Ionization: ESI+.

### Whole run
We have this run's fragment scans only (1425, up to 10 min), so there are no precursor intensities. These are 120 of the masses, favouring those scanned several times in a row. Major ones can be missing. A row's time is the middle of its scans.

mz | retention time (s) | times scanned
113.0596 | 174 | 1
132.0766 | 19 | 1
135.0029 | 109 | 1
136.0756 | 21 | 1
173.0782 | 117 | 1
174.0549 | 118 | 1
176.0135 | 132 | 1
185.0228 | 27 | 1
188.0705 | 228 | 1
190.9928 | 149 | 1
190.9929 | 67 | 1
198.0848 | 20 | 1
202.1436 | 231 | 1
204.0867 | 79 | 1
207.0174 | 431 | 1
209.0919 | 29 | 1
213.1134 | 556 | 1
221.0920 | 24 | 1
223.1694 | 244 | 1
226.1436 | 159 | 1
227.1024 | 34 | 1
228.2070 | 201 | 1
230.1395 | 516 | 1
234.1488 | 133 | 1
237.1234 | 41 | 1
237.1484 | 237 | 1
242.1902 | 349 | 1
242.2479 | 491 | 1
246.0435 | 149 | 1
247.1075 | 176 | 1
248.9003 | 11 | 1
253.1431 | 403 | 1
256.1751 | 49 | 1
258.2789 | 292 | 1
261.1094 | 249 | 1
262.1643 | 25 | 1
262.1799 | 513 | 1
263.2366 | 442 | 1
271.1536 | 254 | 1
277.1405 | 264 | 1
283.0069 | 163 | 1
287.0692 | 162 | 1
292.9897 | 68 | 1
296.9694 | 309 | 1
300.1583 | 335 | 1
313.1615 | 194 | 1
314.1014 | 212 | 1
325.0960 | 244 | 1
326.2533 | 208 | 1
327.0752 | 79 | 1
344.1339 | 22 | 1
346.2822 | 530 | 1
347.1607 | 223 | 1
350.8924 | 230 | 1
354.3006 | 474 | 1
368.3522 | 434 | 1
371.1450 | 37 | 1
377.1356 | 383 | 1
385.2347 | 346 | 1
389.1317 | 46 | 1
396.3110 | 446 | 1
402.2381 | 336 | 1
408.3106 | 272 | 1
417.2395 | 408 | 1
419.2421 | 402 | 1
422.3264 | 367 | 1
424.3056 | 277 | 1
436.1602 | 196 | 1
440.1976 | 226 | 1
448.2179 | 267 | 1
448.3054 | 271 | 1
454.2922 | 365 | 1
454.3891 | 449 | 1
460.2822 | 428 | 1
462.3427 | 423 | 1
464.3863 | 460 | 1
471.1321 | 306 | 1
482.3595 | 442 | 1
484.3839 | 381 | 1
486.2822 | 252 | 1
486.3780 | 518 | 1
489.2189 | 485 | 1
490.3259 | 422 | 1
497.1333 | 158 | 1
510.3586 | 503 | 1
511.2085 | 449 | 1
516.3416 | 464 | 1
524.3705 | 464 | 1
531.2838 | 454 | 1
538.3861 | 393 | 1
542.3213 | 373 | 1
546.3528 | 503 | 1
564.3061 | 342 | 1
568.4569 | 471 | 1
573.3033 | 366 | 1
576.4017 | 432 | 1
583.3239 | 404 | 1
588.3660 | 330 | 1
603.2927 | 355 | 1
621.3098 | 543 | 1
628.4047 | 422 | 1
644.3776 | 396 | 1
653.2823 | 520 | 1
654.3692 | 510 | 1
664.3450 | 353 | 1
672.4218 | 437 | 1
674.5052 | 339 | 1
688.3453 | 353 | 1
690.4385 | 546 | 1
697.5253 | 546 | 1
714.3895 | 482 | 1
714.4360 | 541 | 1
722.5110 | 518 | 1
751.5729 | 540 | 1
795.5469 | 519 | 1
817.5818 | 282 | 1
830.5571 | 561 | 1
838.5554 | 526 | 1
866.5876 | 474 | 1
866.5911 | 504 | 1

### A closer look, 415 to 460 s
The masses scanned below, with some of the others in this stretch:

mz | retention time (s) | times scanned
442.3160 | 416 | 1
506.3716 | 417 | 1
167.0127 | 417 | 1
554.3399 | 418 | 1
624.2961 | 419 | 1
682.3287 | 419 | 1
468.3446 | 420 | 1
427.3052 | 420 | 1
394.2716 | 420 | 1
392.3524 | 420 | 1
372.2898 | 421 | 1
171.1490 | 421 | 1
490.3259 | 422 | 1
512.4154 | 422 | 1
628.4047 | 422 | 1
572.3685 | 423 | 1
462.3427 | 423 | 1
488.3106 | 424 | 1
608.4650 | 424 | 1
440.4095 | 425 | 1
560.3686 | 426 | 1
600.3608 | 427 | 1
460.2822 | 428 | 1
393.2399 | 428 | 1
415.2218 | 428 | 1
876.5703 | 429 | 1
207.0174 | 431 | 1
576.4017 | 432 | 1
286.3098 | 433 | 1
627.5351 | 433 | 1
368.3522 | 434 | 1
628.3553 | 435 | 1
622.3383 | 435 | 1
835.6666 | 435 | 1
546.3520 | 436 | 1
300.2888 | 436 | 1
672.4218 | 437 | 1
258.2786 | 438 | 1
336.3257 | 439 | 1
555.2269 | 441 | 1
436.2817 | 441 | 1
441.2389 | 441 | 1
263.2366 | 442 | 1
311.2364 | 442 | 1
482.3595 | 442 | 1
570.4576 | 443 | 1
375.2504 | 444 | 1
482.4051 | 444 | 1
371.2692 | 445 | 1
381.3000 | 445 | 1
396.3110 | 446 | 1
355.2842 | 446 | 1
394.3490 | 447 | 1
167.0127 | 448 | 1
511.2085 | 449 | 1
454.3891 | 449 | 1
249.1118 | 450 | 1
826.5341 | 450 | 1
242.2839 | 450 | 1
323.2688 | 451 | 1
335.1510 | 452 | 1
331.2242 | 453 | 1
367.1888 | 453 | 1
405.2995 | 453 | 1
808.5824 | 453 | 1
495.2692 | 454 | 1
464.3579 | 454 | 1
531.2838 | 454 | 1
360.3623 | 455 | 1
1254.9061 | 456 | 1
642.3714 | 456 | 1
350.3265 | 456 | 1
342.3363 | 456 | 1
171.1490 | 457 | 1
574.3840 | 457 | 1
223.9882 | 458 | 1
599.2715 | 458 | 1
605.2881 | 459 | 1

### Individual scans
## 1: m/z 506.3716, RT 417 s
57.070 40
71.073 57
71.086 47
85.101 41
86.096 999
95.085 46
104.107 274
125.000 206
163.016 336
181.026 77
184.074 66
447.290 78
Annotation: By mass alone: 104.107 C5H14NO+, 86.096 C5H12N+. Possible markers: 104.107 (choline).

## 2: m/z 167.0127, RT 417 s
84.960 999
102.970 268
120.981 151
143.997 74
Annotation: Likely inorganic or metal-containing ion.

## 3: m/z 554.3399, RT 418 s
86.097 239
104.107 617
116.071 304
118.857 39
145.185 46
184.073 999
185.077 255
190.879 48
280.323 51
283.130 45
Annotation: By mass alone: 116.071 C5H10NO2+, 104.107 C5H14NO+, 86.097 C5H12N+. Possible markers: 104.107 (choline).

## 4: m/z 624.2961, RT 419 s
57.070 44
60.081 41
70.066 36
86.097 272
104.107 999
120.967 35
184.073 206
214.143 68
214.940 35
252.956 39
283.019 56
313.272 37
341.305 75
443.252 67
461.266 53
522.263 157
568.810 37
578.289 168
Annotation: By mass alone: 104.107 C5H14NO+, 86.097 C5H12N+. Possible markers: 104.107 (choline). Formula candidates: C30H51KNO8S+ 0.12.

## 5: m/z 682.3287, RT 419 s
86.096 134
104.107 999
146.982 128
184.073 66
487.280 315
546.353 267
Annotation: By mass alone: 104.107 C5H14NO+, 86.096 C5H12N+. Possible markers: 104.107 (choline).

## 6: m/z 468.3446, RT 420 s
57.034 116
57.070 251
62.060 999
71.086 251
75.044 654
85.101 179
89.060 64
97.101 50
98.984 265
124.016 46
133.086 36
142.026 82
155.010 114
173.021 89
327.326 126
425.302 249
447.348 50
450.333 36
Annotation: Likely the lipid LPE O-18:0 (C23H50NO6P, [M+H]+).
Peaks:
  57.034: C3H5O+
  57.070: C4H9+
  62.060: C2H8NO+
  71.086: C5H11+
  75.044: C3H7O2+
  85.101: C6H13+
  97.101: C7H13+
  98.984: H4O4P+
  124.016: C2H7NO3P+
  142.026: C2H9NO4P+
  155.010: C3H8O5P+
  173.021: C3H10O6P+
  327.326: C21H43O2+ loss of C2H8NO4P
  425.302: C21H46O6P+ loss of C2H5N

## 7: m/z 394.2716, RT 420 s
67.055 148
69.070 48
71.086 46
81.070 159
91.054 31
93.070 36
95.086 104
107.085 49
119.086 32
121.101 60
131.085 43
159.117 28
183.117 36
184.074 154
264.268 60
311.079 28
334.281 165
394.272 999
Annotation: Tentative composition C19H41NO5P+. A better scan would help confirm this.
Ranked candidates for C19H40NO5P [M+H]+:
  2-amino-3-[hexadecyl(hydroxy)phosphoryl]oxypropanoic acid, CCCCCCCCCCCCCCCCP(=O)(O)OCC(N)C(=O)O, p=27%
  other, p=73%
Peaks:
  67.055: C5H7+
  69.070: C5H9+
  71.086: C5H11+
  81.070: C6H9+
  91.054: C7H7+
  93.070: C7H9+
  95.086: C7H11+
  107.085: C8H11+
  119.086: C9H11+
  121.101: C9H13+
  131.085: C10H11+
  159.117: C12H15+
  183.117: C14H15+
  184.074: C5H15NO4P+
  264.268: C18H34N+
  394.272: C19H41NO5P+ (precursor)

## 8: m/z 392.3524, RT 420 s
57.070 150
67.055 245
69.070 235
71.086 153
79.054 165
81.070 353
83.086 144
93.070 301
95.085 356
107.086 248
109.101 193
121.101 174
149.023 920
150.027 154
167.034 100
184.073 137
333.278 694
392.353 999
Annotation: Composition C25H46NO2+; not identified further.
Peaks:
  57.070: C4H9+
  67.055: C5H7+
  69.070: C5H9+
  71.086: C5H11+
  79.054: C6H7+
  81.070: C6H9+
  83.086: C6H11+
  93.070: C7H9+
  95.085: C7H11+
  107.086: C8H11+
  109.101: C8H13+
  121.101: C9H13+
  333.278: C22H37O2+ loss of C3H9N
  392.353: C25H46NO2+ (precursor)

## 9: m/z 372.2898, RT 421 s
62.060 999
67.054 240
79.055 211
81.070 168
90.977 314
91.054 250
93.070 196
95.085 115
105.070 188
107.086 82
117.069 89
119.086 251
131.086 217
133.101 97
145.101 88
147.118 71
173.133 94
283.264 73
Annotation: Lipid: NAE 22:6 (C24H37NO2, [M+H]+).
Peaks:
  62.060: C2H8NO+
  67.054: C5H7+
  79.055: C6H7+
  81.070: C6H9+
  91.054: C7H7+
  93.070: C7H9+
  95.085: C7H11+
  105.070: C8H9+
  107.086: C8H11+
  117.069: C9H9+
  119.086: C9H11+
  131.086: C10H11+
  133.101: C10H13+
  145.101: C11H13+
  147.118: C11H15+
  173.133: C13H17+ loss of C11H21NO2

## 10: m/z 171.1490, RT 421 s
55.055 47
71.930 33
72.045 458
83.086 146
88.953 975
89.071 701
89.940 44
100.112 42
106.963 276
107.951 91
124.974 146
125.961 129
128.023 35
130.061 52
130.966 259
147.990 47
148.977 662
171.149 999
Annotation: Likely formula C9H18N2O ([M+H]+, ion C9H19N2O+). Some main peaks are unassigned, so the spectrum may be mixed.

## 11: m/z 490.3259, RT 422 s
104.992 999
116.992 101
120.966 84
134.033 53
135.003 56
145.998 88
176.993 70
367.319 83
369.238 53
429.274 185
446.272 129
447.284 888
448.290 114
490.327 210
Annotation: Elutes with scan 6, and together they fit one molecule, C23H50NO6P, as [M+H]+ there and [M+Na]+ here. So this ion is probably C23H50NNaO6P+.

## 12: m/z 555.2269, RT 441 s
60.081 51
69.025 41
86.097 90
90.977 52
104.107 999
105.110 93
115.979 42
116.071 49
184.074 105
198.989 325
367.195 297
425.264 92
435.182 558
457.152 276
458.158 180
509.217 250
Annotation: By mass alone: 104.107 C5H14NO+, 86.097 C5H12N+. Possible markers: 104.107 (choline).

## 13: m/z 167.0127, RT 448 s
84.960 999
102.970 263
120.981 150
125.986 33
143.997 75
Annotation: Likely inorganic or metal-containing ion.

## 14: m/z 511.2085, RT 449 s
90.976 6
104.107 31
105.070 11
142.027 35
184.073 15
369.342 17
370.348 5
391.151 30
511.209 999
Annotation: By mass alone: 105.070 C8H9+, 104.107 C5H14NO+. Possible markers: 104.107 (choline).

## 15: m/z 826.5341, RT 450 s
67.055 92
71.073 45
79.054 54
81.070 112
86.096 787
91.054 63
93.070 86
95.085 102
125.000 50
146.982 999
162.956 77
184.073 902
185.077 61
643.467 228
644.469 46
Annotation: Tentative composition C46H78NNaO8P+.
Peaks:
  67.055: C5H7+
  79.054: C6H7+
  81.070: C6H9+
  86.096: C5H12N+
  91.054: C7H7+
  93.070: C7H9+
  95.085: C7H11+
  146.982: C2H5NaO4P+

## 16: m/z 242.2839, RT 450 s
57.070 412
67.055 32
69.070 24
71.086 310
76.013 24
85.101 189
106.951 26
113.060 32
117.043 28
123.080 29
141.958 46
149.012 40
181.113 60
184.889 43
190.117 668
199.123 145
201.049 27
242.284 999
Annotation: Composition C16H36N+; not identified further. Class: Organonitrogen compounds.
Peaks:
  57.070: C4H9+ loss of C12H27N
  71.086: C5H11+ loss of C11H25N
  85.101: C6H13+ loss of C10H23N
  242.284: C16H36N+ (precursor)

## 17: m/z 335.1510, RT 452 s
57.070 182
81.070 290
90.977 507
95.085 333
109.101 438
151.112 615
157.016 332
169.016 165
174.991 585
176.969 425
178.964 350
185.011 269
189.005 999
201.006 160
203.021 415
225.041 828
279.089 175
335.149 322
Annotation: Likely nickel adduct ion: NiC16H27N3O+. A better scan would help confirm this.

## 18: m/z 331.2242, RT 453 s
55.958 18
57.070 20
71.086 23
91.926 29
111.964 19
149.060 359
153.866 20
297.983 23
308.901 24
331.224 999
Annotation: Tentative composition C19H32NaO3+. This ion alone may not settle the call.
Peaks:
  57.070: C4H9+
  71.086: C5H11+
  149.060: C9H9O2+
  331.224: C19H32NaO3+ (precursor)

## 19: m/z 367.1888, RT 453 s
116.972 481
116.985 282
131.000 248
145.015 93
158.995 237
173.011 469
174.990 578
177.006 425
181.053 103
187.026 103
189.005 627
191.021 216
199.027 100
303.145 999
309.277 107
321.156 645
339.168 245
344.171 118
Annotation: No confident match or formula.

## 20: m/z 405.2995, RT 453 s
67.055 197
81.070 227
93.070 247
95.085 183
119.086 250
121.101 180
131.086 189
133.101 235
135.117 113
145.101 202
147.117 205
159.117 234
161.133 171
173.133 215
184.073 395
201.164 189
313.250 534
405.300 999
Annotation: By mass alone: 173.133 C13H17+, 161.133 C12H17+, 159.117 C12H15+, 147.117 C11H15+, 145.101 C11H13+, 135.117 C10H15+, 133.101 C10H13+, 131.086 C10H11+, 121.101 C9H13+, 119.086 C9H11+, 95.085 C7H11+, 93.070 C7H9+, 81.070 C6H9+, 67.055 C5H7+.

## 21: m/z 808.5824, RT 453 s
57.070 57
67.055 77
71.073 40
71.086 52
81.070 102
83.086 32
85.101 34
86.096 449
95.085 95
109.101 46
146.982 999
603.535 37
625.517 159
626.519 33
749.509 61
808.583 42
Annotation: Likely formula C44H84NO8P ([M+Na]+, ion C44H84NNaO8P+). Class: Glycerophospholipids.
Peaks:
  57.070: C4H9+
  67.055: C5H7+
  71.086: C5H11+
  81.070: C6H9+
  86.096: C5H12N+
  95.085: C7H11+
  109.101: C8H13+
  146.982: C2H5NaO4P+
  749.509: C41H75NaO8P+ loss of C3H9N
  808.583: C44H84NNaO8P+ (precursor)

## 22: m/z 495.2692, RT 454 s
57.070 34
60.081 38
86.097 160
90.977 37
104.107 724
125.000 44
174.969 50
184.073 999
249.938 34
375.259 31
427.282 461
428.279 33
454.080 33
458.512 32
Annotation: By mass alone: 104.107 C5H14NO+, 86.097 C5H12N+. Possible markers: 104.107 (choline).

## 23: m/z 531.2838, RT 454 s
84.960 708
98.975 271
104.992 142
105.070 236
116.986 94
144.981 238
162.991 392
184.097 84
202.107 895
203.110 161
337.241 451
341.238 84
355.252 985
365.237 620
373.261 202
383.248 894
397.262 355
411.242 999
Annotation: Tentative composition C25H49KO7P+. This ion alone may not settle the call.
Peaks:
  105.070: C8H9+
  162.991: C3H9KO3P+
  411.242: C21H41KO3P+ loss of C4H8O4

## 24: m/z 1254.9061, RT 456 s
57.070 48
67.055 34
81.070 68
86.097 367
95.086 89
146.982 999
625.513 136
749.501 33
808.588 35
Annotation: By mass alone: 95.086 C7H11+, 86.097 C5H12N+, 81.070 C6H9+. Possible markers: 86.097 (leucine or isoleucine immonium).

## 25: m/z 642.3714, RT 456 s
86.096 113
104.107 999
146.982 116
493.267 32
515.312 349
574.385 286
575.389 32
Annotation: By mass alone: 104.107 C5H14NO+, 86.096 C5H12N+. Possible markers: 104.107 (choline).

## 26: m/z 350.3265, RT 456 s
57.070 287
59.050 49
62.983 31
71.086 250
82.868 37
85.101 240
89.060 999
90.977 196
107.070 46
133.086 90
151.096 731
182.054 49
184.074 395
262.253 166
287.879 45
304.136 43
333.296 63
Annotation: By mass alone: 151.096 C6H15O4+, 133.086 C6H13O3+, 89.060 C4H9O2+, 85.101 C6H13+, 71.086 C5H11+, 57.070 C4H9+. Possible markers: 89.060 (polyethylene glycol unit).

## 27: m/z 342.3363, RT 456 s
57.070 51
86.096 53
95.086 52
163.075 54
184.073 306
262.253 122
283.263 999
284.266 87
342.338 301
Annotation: Precursor loses C3H9N to 283.263. By mass alone: 95.086 C7H11+, 86.096 C5H12N+, 57.070 C4H9+.

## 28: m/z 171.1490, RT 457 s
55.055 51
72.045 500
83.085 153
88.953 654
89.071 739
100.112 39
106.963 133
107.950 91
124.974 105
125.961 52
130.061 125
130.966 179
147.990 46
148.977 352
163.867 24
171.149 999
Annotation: Likely formula C9H18N2O ([M+H]+, ion C9H19N2O+).

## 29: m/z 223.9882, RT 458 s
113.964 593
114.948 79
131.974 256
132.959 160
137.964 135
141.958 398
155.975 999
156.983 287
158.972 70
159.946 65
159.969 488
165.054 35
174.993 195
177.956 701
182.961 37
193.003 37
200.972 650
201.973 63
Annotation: Likely inorganic or metal-containing ion.

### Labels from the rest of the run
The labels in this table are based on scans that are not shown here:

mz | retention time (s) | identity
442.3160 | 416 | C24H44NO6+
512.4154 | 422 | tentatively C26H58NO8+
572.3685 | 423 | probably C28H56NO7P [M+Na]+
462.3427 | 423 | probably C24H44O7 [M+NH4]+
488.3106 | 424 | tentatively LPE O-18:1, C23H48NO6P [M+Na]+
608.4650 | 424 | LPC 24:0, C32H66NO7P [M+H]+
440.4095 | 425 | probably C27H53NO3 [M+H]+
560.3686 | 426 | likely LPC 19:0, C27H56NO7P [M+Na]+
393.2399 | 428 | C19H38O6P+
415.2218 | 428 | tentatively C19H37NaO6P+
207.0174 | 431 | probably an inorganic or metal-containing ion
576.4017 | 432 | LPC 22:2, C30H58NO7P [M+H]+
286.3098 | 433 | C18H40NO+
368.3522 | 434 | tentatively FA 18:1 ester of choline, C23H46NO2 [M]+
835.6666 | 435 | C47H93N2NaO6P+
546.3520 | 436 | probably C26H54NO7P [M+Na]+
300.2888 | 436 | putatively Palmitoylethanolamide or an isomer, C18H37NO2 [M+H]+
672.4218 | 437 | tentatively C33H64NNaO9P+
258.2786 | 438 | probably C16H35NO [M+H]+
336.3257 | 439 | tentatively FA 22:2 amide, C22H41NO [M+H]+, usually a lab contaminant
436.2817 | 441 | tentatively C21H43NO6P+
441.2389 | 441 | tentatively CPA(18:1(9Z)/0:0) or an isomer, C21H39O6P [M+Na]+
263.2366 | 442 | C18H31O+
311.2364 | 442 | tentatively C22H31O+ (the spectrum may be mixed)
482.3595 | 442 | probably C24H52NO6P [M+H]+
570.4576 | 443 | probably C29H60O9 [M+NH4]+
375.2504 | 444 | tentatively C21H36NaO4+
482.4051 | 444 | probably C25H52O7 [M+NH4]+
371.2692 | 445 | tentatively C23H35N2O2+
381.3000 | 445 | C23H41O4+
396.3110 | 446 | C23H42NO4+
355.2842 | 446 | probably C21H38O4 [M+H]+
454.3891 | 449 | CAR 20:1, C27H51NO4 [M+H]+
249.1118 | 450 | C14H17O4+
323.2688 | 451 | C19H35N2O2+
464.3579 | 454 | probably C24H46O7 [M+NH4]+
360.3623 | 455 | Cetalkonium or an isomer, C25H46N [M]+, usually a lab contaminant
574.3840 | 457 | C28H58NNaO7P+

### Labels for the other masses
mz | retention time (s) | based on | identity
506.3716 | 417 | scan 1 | unknown
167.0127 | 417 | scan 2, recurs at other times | probably an inorganic or metal-containing ion (perhaps background, or a peak's tail)
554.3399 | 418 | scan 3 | unknown
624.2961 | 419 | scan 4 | unknown
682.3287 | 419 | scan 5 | unknown
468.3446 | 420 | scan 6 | likely LPE O-18:0, C23H50NO6P [M+H]+
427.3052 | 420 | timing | probably [M+H-H2O]+ of the molecule that gives 462.3427 (C24H44O7)
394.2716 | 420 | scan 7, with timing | tentatively C19H41NO5P+, though it may just be [M+Na]+ of the molecule that gives 372.2898 (NAE 22:6)
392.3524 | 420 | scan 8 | C25H46NO2+
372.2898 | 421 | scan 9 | NAE 22:6, C24H37NO2 [M+H]+
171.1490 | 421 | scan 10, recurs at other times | probably C9H18N2O [M+H]+ (the spectrum may be mixed) (perhaps background, or a peak's tail)
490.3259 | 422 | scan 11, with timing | probably [M+Na]+ of the molecule that gives 468.3446 (likely LPE O-18:0)
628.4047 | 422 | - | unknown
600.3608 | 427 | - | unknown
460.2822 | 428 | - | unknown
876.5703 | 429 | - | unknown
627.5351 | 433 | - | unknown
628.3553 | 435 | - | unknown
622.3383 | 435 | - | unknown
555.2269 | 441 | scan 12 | unknown
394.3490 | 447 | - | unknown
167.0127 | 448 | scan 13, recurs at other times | probably an inorganic or metal-containing ion (perhaps background, or a peak's tail)
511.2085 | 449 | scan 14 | unknown
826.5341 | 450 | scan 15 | tentatively C46H78NNaO8P+
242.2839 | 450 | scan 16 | C16H36N+
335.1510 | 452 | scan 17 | probably a nickel adduct ion
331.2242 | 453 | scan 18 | tentatively C19H32NaO3+
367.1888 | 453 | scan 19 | unknown
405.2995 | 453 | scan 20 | unknown
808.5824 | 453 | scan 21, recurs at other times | probably C44H84NO8P [M+Na]+ (perhaps background, or a peak's tail)
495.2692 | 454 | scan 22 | unknown
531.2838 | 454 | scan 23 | tentatively C25H49KO7P+
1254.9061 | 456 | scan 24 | unknown
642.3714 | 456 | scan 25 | unknown
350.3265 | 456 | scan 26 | unknown
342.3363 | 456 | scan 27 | unknown
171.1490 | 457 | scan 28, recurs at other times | probably C9H18N2O [M+H]+ (perhaps background, or a peak's tail)
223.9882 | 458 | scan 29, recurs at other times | probably an inorganic or metal-containing ion (perhaps background, or a peak's tail)
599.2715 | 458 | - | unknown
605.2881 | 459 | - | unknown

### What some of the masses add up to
- At 420 s, 2 masses probably come from one molecule, likely LPE O-18:0 (C23H50NO6P): 468.3446 [M+H]+ and 490.3259 [M+Na]+.
- At 423 s, 2 masses probably come from one molecule, C24H44O7: 462.3427 [M+NH4]+ and 427.3052 [M+H-H2O]+.